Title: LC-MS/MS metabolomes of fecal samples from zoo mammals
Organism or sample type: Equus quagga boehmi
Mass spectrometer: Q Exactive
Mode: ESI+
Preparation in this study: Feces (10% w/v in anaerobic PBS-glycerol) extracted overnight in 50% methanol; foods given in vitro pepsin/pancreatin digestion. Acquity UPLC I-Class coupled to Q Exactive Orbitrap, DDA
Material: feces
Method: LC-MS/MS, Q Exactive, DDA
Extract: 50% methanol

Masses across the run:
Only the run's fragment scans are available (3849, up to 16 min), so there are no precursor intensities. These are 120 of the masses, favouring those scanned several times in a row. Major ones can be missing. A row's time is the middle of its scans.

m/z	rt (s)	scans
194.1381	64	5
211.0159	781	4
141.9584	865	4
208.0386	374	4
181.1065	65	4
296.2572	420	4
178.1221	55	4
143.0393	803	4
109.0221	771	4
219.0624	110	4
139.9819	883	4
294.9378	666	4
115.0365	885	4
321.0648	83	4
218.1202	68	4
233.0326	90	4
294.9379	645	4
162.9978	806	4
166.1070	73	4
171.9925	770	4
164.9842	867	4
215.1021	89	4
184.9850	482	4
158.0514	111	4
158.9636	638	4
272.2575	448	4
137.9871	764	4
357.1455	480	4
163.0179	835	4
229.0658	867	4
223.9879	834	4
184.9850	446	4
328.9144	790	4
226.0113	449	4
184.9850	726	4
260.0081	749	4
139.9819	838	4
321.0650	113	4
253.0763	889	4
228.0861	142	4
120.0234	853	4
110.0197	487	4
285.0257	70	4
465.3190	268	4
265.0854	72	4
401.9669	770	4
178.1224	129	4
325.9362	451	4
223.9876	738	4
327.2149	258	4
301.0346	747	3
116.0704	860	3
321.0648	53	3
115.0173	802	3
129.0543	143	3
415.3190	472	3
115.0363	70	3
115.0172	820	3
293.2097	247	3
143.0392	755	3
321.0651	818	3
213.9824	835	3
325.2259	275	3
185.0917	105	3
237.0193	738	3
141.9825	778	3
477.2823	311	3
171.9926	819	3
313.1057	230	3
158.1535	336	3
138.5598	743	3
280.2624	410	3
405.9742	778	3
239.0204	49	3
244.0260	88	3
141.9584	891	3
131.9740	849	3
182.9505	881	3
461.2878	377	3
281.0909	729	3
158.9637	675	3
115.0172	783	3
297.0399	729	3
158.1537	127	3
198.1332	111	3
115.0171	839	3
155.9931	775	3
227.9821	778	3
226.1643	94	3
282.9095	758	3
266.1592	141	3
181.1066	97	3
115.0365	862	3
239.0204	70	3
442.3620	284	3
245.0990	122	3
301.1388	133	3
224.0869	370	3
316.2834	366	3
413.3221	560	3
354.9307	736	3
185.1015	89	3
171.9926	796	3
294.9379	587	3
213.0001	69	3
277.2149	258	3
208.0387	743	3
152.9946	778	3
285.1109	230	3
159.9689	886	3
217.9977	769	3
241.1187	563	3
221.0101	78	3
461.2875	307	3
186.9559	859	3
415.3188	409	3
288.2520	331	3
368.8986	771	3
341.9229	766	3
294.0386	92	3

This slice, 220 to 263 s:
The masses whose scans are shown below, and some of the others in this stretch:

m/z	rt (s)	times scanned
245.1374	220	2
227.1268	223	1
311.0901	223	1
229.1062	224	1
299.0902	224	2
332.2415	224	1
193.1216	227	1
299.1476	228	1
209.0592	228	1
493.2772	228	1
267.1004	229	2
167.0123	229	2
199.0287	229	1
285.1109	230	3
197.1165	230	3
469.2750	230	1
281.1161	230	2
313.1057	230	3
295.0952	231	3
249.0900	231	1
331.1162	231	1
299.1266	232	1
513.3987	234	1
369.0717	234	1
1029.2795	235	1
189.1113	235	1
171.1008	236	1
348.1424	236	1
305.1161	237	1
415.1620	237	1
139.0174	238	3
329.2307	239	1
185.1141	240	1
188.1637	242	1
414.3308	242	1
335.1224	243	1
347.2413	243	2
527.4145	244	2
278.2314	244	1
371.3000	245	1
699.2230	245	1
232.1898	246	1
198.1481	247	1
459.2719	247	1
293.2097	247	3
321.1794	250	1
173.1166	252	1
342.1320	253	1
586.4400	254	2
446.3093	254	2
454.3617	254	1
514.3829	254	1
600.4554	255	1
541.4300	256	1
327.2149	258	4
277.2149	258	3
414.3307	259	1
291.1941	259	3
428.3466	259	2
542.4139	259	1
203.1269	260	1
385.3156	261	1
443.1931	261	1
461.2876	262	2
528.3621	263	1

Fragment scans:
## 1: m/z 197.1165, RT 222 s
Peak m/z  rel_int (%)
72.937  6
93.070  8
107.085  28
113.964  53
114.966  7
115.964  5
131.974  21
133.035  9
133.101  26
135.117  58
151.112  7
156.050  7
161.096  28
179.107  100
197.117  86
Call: [M+H]+ of C11H16O3, probably Loliolide, CC1(C)CC(O)CC2(C)OC(=O)C=C12.
Fragment ions: 197.117 precursor; 179.107 C11H15O2+; 161.096 C11H13O+; 151.112 C10H15O+; 135.117 C10H15+; 133.101 C10H13+; 107.085 C8H11+; 93.070 C7H9+
Ranked candidates for C11H16O3 [M+H]+: Loliolide, CC1(C)CC(O)CC2(C)OC(=O)C=C12 (0.81); other (0.19)

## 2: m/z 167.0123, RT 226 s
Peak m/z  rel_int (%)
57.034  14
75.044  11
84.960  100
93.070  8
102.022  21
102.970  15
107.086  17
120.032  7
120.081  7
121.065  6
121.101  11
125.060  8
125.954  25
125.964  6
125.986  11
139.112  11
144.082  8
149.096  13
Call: Reads as inorganic or metal-containing ion. A better scan would help confirm this.

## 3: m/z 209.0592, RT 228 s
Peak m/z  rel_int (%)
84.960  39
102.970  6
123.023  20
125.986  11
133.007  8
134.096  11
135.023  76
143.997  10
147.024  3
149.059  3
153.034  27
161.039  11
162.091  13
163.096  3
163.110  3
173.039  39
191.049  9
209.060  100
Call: Mass differences fit H2O to 191.049, 2 H2O to 173.039. Small ions: 134.096 C9H12N+. No confident formula. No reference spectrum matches.

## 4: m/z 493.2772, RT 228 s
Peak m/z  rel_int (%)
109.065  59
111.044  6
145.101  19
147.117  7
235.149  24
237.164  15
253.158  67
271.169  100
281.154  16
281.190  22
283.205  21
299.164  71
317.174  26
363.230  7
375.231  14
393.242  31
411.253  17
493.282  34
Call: The ion is C27H41O8+.
Fragment ions: 493.282 precursor; 411.253 C26H35O4+; 393.242 C26H33O3+; 375.231 C26H31O2+; 317.174 C19H25O4+; 299.164 C19H23O3+; 283.205 C20H27O+; 281.190 C20H25O+; 271.169 C18H23O2+; 253.158 C18H21O+; 237.164 C18H21+; 235.149 C18H19+; 147.117 C11H15+; 145.101 C11H13+; 111.044 C6H7O2+; 109.065 C7H9O+

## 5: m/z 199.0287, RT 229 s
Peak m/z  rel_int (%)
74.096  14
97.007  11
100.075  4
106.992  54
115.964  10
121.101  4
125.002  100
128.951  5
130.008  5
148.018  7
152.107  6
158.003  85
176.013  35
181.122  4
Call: No confident formula. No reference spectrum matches.

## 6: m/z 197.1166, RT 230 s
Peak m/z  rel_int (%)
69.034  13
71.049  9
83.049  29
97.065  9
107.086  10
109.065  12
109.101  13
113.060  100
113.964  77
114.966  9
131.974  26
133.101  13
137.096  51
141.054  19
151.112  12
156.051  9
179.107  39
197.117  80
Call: The ion is C11H17O3+.
Fragment ions: 197.117 precursor; 179.107 C11H15O2+; 151.112 C10H15O+; 141.054 C7H9O3+; 137.096 C9H13O+; 133.101 C10H13+; 113.060 C6H9O2+; 109.101 C8H13+; 109.065 C7H9O+; 107.086 C8H11+; 97.065 C6H9O+; 83.049 C5H7O+; 71.049 C4H7O+; 69.034 C4H5O+

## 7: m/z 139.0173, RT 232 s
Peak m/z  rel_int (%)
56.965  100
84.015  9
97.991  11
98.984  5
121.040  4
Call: Likely calcium adduct ion: CaC4H7N2O+.

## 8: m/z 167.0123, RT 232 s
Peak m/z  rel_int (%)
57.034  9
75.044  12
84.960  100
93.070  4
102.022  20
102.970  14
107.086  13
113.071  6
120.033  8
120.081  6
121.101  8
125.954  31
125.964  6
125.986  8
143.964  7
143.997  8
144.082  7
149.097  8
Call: Likely calcium adduct ion: CaC5H7N2O2+.

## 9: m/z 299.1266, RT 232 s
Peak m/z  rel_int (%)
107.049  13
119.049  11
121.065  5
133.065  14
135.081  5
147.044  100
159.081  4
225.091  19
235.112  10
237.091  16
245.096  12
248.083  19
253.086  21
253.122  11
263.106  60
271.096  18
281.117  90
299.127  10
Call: [M+H]+ of C18H18O4, probably Enterolactone, O=C1OCC(Cc2cccc(O)c2)C1Cc1cccc(O)c1.
Fragment ions: 299.127 precursor; 281.117 C18H17O3+; 271.096 C16H15O4+; 263.106 C18H15O2+; 253.122 C17H17O2+; 253.086 C16H13O3+; 248.083 C17H12O2+•; 245.096 C18H13O+; 237.091 C16H13O2+; 235.112 C17H15O+; 225.091 C15H13O2+; 159.081 C11H11O+; 147.044 C9H7O2+; 135.081 C9H11O+; 133.065 C9H9O+; 121.065 C8H9O+; 119.049 C8H7O+; 107.049 C7H7O+ (piece *Cc1cccc(O)c1)
Ranked candidates for C18H18O4 [M+H]+: Enterolactone, O=C1OCC(Cc2cccc(O)c2)C1Cc1cccc(O)c1 (0.73); other (0.27)

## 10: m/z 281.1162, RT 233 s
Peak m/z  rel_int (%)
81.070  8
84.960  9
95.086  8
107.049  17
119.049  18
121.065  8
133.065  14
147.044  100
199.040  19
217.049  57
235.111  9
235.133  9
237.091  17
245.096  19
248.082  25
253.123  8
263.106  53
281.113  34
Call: Elutes with scan 9, and the two masses fit one molecule, C18H18O4, as [M+H]+ there and [M+H-H2O]+ here. So this ion is probably C18H17O3+.
Fragment ions: 263.106 C18H15O2+; 253.123 C17H17O2+; 248.082 C17H12O2+•; 245.096 C18H13O+; 237.091 C16H13O2+; 235.111 C17H15O+; 147.044 C9H7O2+; 133.065 C9H9O+; 121.065 C8H9O+; 119.049 C8H7O+; 107.049 C7H7O+; 95.086 C7H11+; 81.070 C6H9+
Ranked candidates for C18H16O3 [M+H]+: CC1c2cc(C=CC=O)ccc2OC1c1ccc(O)cc1 (0.28); C=CCc1ccc(O)c(-c2cc(C=CC=O)ccc2O)c1 (0.05); other (0.67)

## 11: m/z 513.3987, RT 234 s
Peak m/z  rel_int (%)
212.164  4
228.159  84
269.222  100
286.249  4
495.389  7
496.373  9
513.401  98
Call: C27H53N4O5+; most likely C27H52N4O5 as [M+H]+. No structure assigned. Likely class: Fatty Acyls.
Fragment ions: 513.401 precursor; 496.373 C27H50N3O5+; 495.389 C27H51N4O4+; 286.249 C15H32N3O2+; 269.222 C15H29N2O2+; 228.159 C12H22NO3+; 212.164 C12H22NO2+

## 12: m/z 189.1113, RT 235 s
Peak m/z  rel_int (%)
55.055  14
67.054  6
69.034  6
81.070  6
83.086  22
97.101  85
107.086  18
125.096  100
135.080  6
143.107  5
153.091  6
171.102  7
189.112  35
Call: Level 2: Azelaic acid | C9H16O4 | [M+H]+ | O=C(O)CCCCCCCC(=O)O Shorthand FA 9:1;O2.
Fragment ions: 189.112 precursor; 171.102 C9H15O3+; 153.091 C9H13O2+; 143.107 C8H15O2+; 135.080 C9H11O+; 125.096 C8H13O+; 107.086 C8H11+; 97.101 C7H13+; 83.086 C6H11+; 81.070 C6H9+; 69.034 C4H5O+; 67.054 C5H7+; 55.055 C4H7+

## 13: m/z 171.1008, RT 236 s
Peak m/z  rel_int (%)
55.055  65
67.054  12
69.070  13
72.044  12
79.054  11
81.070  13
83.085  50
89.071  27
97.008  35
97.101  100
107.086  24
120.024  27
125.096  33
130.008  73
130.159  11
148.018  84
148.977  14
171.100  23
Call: Comes out with scan 12, and together they fit one molecule, C9H16O4, as [M+H]+ there and [M+H-H2O]+ here. So this ion is probably C9H15O3+.
Fragment ions: 171.100 precursor; 125.096 C8H13O+; 107.086 C8H11+; 97.101 C7H13+; 83.085 C6H11+; 81.070 C6H9+; 79.054 C6H7+; 69.070 C5H9+; 67.054 C5H7+; 55.055 C4H7+

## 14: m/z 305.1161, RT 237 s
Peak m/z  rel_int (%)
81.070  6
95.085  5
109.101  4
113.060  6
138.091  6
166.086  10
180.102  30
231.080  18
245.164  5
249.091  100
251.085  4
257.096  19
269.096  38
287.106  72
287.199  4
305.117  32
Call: Precursor ion composition C20H17O3+; no structure assigned.
Fragment ions: 305.117 precursor; 287.106 C20H15O2+; 269.096 C20H13O+; 257.096 C19H13O+; 251.085 C20H11+; 249.091 C17H13O2+; 231.080 C17H11O+; 113.060 C6H9O2+; 81.070 C6H9+

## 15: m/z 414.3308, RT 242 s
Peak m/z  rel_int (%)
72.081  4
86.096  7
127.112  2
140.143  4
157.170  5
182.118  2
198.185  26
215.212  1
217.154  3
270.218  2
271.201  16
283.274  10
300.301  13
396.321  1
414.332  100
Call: C22H44N3O4+; most likely C22H43N3O4 as [M+H]+. No structure assigned.
Fragment ions: 414.332 precursor; 396.321 C22H42N3O3+; 300.301 C17H38N3O+; 283.274 C17H35N2O+; 271.201 C14H27N2O3+; 270.218 C14H28N3O2+; 217.154 C10H21N2O3+; 215.212 C12H27N2O+; 198.185 C12H24NO+; 182.118 C10H16NO2+; 157.170 C9H21N2+; 140.143 C9H18N+; 127.112 C8H15O+; 86.096 C5H12N+; 72.081 C4H10N+

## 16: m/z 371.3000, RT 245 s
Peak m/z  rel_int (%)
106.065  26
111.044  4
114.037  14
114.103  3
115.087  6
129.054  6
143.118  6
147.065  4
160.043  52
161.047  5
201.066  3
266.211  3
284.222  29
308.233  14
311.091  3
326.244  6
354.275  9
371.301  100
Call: Mass differences fit NH3 to 354.275, C2H7N to 326.244. Small ions: 143.118 C7H15N2O+, 129.054 C6H9O3+, 115.087 C5H11N2O+, 114.103 C5H12N3+, 111.044 C6H7O2+, 106.065 C7H8N+. No confident formula. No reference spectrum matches.

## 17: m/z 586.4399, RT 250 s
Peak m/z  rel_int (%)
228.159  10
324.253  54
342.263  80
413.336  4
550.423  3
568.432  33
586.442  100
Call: Best formula C31H59N3O7 as [M+H]+; not identified further.
Fragment ions: 586.442 precursor; 568.432 C31H58N3O6+; 550.423 C31H56N3O5+; 413.336 C23H45N2O4+; 342.263 C19H36NO4+; 324.253 C19H34NO3+; 228.159 C12H22NO3+

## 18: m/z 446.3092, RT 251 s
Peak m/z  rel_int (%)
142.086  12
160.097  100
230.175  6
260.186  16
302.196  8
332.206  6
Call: Best ion formula, uncertain: C23H44NO7+.
Fragment ions: 332.206 C16H30NO6+; 302.196 C15H28NO5+; 260.186 C13H26NO4+; 230.175 C12H24NO3+; 160.097 C7H14NO3+; 142.086 C7H12NO2+
Ranked candidates for C23H43NO7 [M+H]+: CCC1CCC(C)C(OC2C(C)CC(C)C(OC3OCC(C)(O)C(NC)C3O)C2O)O1 (0.33); other (0.67)

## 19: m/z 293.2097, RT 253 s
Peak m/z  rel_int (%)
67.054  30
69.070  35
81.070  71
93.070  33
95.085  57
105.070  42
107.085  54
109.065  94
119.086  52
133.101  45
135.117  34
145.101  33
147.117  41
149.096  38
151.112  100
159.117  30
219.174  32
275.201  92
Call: The ion is C18H29O3+.
Fragment ions: 275.201 C18H27O2+; 219.174 C15H23O+; 159.117 C12H15+; 151.112 C10H15O+; 149.096 C10H13O+; 147.117 C11H15+; 145.101 C11H13+; 135.117 C10H15+; 133.101 C10H13+; 119.086 C9H11+; 109.065 C7H9O+; 107.085 C8H11+; 105.070 C8H9+; 95.085 C7H11+; 93.070 C7H9+; 81.070 C6H9+; 69.070 C5H9+; 67.054 C5H7+

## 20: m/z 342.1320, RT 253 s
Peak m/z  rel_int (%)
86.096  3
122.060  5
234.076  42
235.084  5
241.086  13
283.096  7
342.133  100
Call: Best ion formula, uncertain: C19H20NO5+.
Fragment ions: 342.133 precursor; 283.096 C17H15O4+; 241.086 C15H13O3+; 235.084 C12H13NO4+•; 234.076 C12H12NO4+; 122.060 C7H8NO+; 86.096 C5H12N+

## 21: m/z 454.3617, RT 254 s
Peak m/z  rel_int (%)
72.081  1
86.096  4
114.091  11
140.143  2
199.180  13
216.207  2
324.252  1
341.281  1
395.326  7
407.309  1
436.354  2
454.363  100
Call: C25H48N3O4+; most likely C25H47N3O4 as [M+H]+. No structure assigned.
Fragment ions: 454.363 precursor; 436.354 C25H46N3O3+; 395.326 C23H43N2O3+; 341.281 C19H37N2O3+; 216.207 C11H26N3O+; 199.180 C11H23N2O+; 140.143 C9H18N+; 114.091 C6H12NO+; 86.096 C5H12N+; 72.081 C4H10N+

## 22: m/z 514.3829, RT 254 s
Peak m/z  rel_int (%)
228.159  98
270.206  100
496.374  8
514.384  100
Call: C27H52N3O6+; most likely C27H51N3O6 as [M+H]+. No structure assigned.
Fragment ions: 514.384 precursor; 496.374 C27H50N3O5+; 270.206 C15H28NO3+; 228.159 C12H22NO3+

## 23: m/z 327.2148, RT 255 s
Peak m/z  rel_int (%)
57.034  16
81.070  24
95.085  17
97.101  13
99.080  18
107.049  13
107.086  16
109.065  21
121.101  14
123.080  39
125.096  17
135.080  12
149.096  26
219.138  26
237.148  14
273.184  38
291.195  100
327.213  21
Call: C18H31O5+; most likely C18H30O5 as [M+H]+. No structure assigned.
Fragment ions: 327.213 precursor; 291.195 C18H27O3+; 273.184 C18H25O2+; 237.148 C14H21O3+; 149.096 C10H13O+; 135.080 C9H11O+; 125.096 C8H13O+; 123.080 C8H11O+; 121.101 C9H13+; 109.065 C7H9O+; 107.086 C8H11+; 107.049 C7H7O+; 99.080 C6H11O+; 97.101 C7H13+; 95.085 C7H11+; 81.070 C6H9+; 57.034 C3H5O+

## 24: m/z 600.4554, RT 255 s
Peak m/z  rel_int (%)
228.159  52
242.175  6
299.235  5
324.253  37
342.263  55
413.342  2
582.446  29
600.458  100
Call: C32H62N3O7+ fits the precursor's mass; [M+H]+ of C32H61N3O7. Structure not assigned.
Fragment ions: 600.458 precursor; 582.446 C32H60N3O6+; 342.263 C19H36NO4+; 324.253 C19H34NO3+; 242.175 C13H24NO3+; 228.159 C12H22NO3+

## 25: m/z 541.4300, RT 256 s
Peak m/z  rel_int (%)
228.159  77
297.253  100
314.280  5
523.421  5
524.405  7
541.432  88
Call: C29H57N4O5+; most likely C29H56N4O5 as [M+H]+. No structure assigned.
Fragment ions: 541.432 precursor; 524.405 C29H54N3O5+; 523.421 C29H55N4O4+; 314.280 C17H36N3O2+; 297.253 C17H33N2O2+; 228.159 C12H22NO3+

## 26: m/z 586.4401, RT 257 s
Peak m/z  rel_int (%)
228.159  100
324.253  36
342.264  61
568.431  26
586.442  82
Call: Ion C31H60N3O7+; neutral C31H59N3O7, RDBE 4; structure open.
Fragment ions: 586.442 precursor; 568.431 C31H58N3O6+; 342.264 C19H36NO4+; 324.253 C19H34NO3+; 228.159 C12H22NO3+

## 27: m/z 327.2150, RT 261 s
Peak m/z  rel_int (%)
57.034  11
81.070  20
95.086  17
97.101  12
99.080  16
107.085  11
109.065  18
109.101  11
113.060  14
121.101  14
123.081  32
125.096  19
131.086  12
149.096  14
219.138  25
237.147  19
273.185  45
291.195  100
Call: C18H31O5+; most likely C18H30O5 as [M+H]+. No structure assigned.
Fragment ions: 291.195 C18H27O3+; 273.185 C18H25O2+; 149.096 C10H13O+; 131.086 C10H11+; 125.096 C8H13O+; 123.081 C8H11O+; 121.101 C9H13+; 113.060 C6H9O2+; 109.101 C8H13+; 109.065 C7H9O+; 107.085 C8H11+; 99.080 C6H11O+; 97.101 C7H13+; 95.086 C7H11+; 81.070 C6H9+; 57.034 C3H5O+

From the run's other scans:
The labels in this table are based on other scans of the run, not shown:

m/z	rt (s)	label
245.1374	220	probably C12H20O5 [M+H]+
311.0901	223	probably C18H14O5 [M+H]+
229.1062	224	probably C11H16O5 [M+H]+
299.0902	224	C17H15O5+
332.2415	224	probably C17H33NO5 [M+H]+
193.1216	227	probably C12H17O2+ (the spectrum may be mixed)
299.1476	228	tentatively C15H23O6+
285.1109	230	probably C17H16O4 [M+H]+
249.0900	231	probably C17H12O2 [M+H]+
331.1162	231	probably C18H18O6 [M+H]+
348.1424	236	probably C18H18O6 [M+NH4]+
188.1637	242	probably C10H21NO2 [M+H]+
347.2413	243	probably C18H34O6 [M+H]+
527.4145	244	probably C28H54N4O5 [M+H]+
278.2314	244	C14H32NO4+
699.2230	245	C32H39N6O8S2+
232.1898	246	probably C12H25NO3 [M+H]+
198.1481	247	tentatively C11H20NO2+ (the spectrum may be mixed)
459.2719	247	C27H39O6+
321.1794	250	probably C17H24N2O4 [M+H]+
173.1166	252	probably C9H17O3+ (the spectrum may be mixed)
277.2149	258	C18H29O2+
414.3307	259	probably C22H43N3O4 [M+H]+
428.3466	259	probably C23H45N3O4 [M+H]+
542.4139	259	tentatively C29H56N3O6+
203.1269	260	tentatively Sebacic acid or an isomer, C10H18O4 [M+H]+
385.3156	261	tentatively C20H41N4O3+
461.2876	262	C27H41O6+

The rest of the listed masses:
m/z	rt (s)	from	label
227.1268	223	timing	probably [M+H-H2O]+ of the molecule that gives 245.1374 (C12H20O5)
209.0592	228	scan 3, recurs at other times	not assigned (perhaps background, or a peak's tail)
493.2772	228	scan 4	C27H41O8+
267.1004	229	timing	probably [M+H-H2O]+ of the molecule that gives 285.1109 (C17H16O4)
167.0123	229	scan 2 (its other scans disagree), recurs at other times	probably an inorganic or metal-containing ion (perhaps background, or a peak's tail)
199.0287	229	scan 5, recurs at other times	not assigned (perhaps background, or a peak's tail)
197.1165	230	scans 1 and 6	likely Loliolide, C11H16O3 [M+H]+
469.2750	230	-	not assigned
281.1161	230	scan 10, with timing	probably [M+H-H2O]+ of the molecule that gives 299.1266 (likely Enterolactone)
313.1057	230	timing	probably [M+H-H2O]+ of the molecule that gives 331.1162 (C18H18O6)
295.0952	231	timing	probably [M+H-2H2O]+ of the molecule that gives 331.1162 (C18H18O6)
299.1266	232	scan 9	likely Enterolactone, C18H18O4 [M+H]+
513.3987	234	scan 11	probably C27H52N4O5 [M+H]+
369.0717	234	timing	probably [M+K]+ of the molecule that gives 331.1162 (C18H18O6)
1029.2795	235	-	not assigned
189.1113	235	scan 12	putatively Azelaic acid, C9H16O4 [M+H]+
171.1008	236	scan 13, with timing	probably [M+H-H2O]+ of the molecule that gives 189.1113 (putatively Azelaic acid)
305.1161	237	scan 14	C20H17O3+
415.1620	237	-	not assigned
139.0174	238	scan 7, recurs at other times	probably a calcium adduct ion (perhaps background, or a peak's tail)
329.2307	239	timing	probably [M+H-H2O]+ of the molecule that gives 347.2413 (C18H34O6)
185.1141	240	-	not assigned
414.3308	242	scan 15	probably C22H43N3O4 [M+H]+
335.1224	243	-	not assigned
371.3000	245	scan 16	not assigned
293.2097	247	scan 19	C18H29O3+
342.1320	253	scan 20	tentatively C19H20NO5+
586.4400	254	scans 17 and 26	probably C31H59N3O7 [M+H]+
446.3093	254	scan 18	tentatively C23H44NO7+
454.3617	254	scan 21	probably C25H47N3O4 [M+H]+
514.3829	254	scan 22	probably C27H51N3O6 [M+H]+
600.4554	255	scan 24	probably C32H61N3O7 [M+H]+
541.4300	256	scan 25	probably C29H56N4O5 [M+H]+
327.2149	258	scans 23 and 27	probably C18H30O5 [M+H]+
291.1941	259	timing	probably [M+H-2H2O]+ of the molecule that gives 327.2149 (C18H30O5)
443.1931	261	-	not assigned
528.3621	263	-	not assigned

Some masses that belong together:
- At 220 s, 2 masses probably come from one molecule, C12H20O5: 245.1374 [M+H]+ and 227.1268 [M+H-H2O]+.
- At 230 s, 2 masses probably come from one molecule, C17H16O4: 285.1109 [M+H]+ and 267.1004 [M+H-H2O]+.
- At 231 s, 4 masses probably come from one molecule, C18H18O6: 331.1162 [M+H]+, 369.0717 [M+K]+, 313.1057 [M+H-H2O]+ and 295.0952 [M+H-2H2O]+.
- At 232 s, 2 masses probably come from one molecule, likely Enterolactone (C18H18O4): 299.1266 [M+H]+ and 281.1161 [M+H-H2O]+.
- At 235 s, 2 masses probably come from one molecule, putatively Azelaic acid (C9H16O4): 189.1113 [M+H]+ and 171.1008 [M+H-H2O]+.
- At 243 s, 2 masses probably come from one molecule, C18H34O6: 347.2413 [M+H]+ and 329.2307 [M+H-H2O]+.
- At 258 s, 2 masses probably come from one molecule, C18H30O5: 327.2149 [M+H]+ and 291.1941 [M+H-2H2O]+.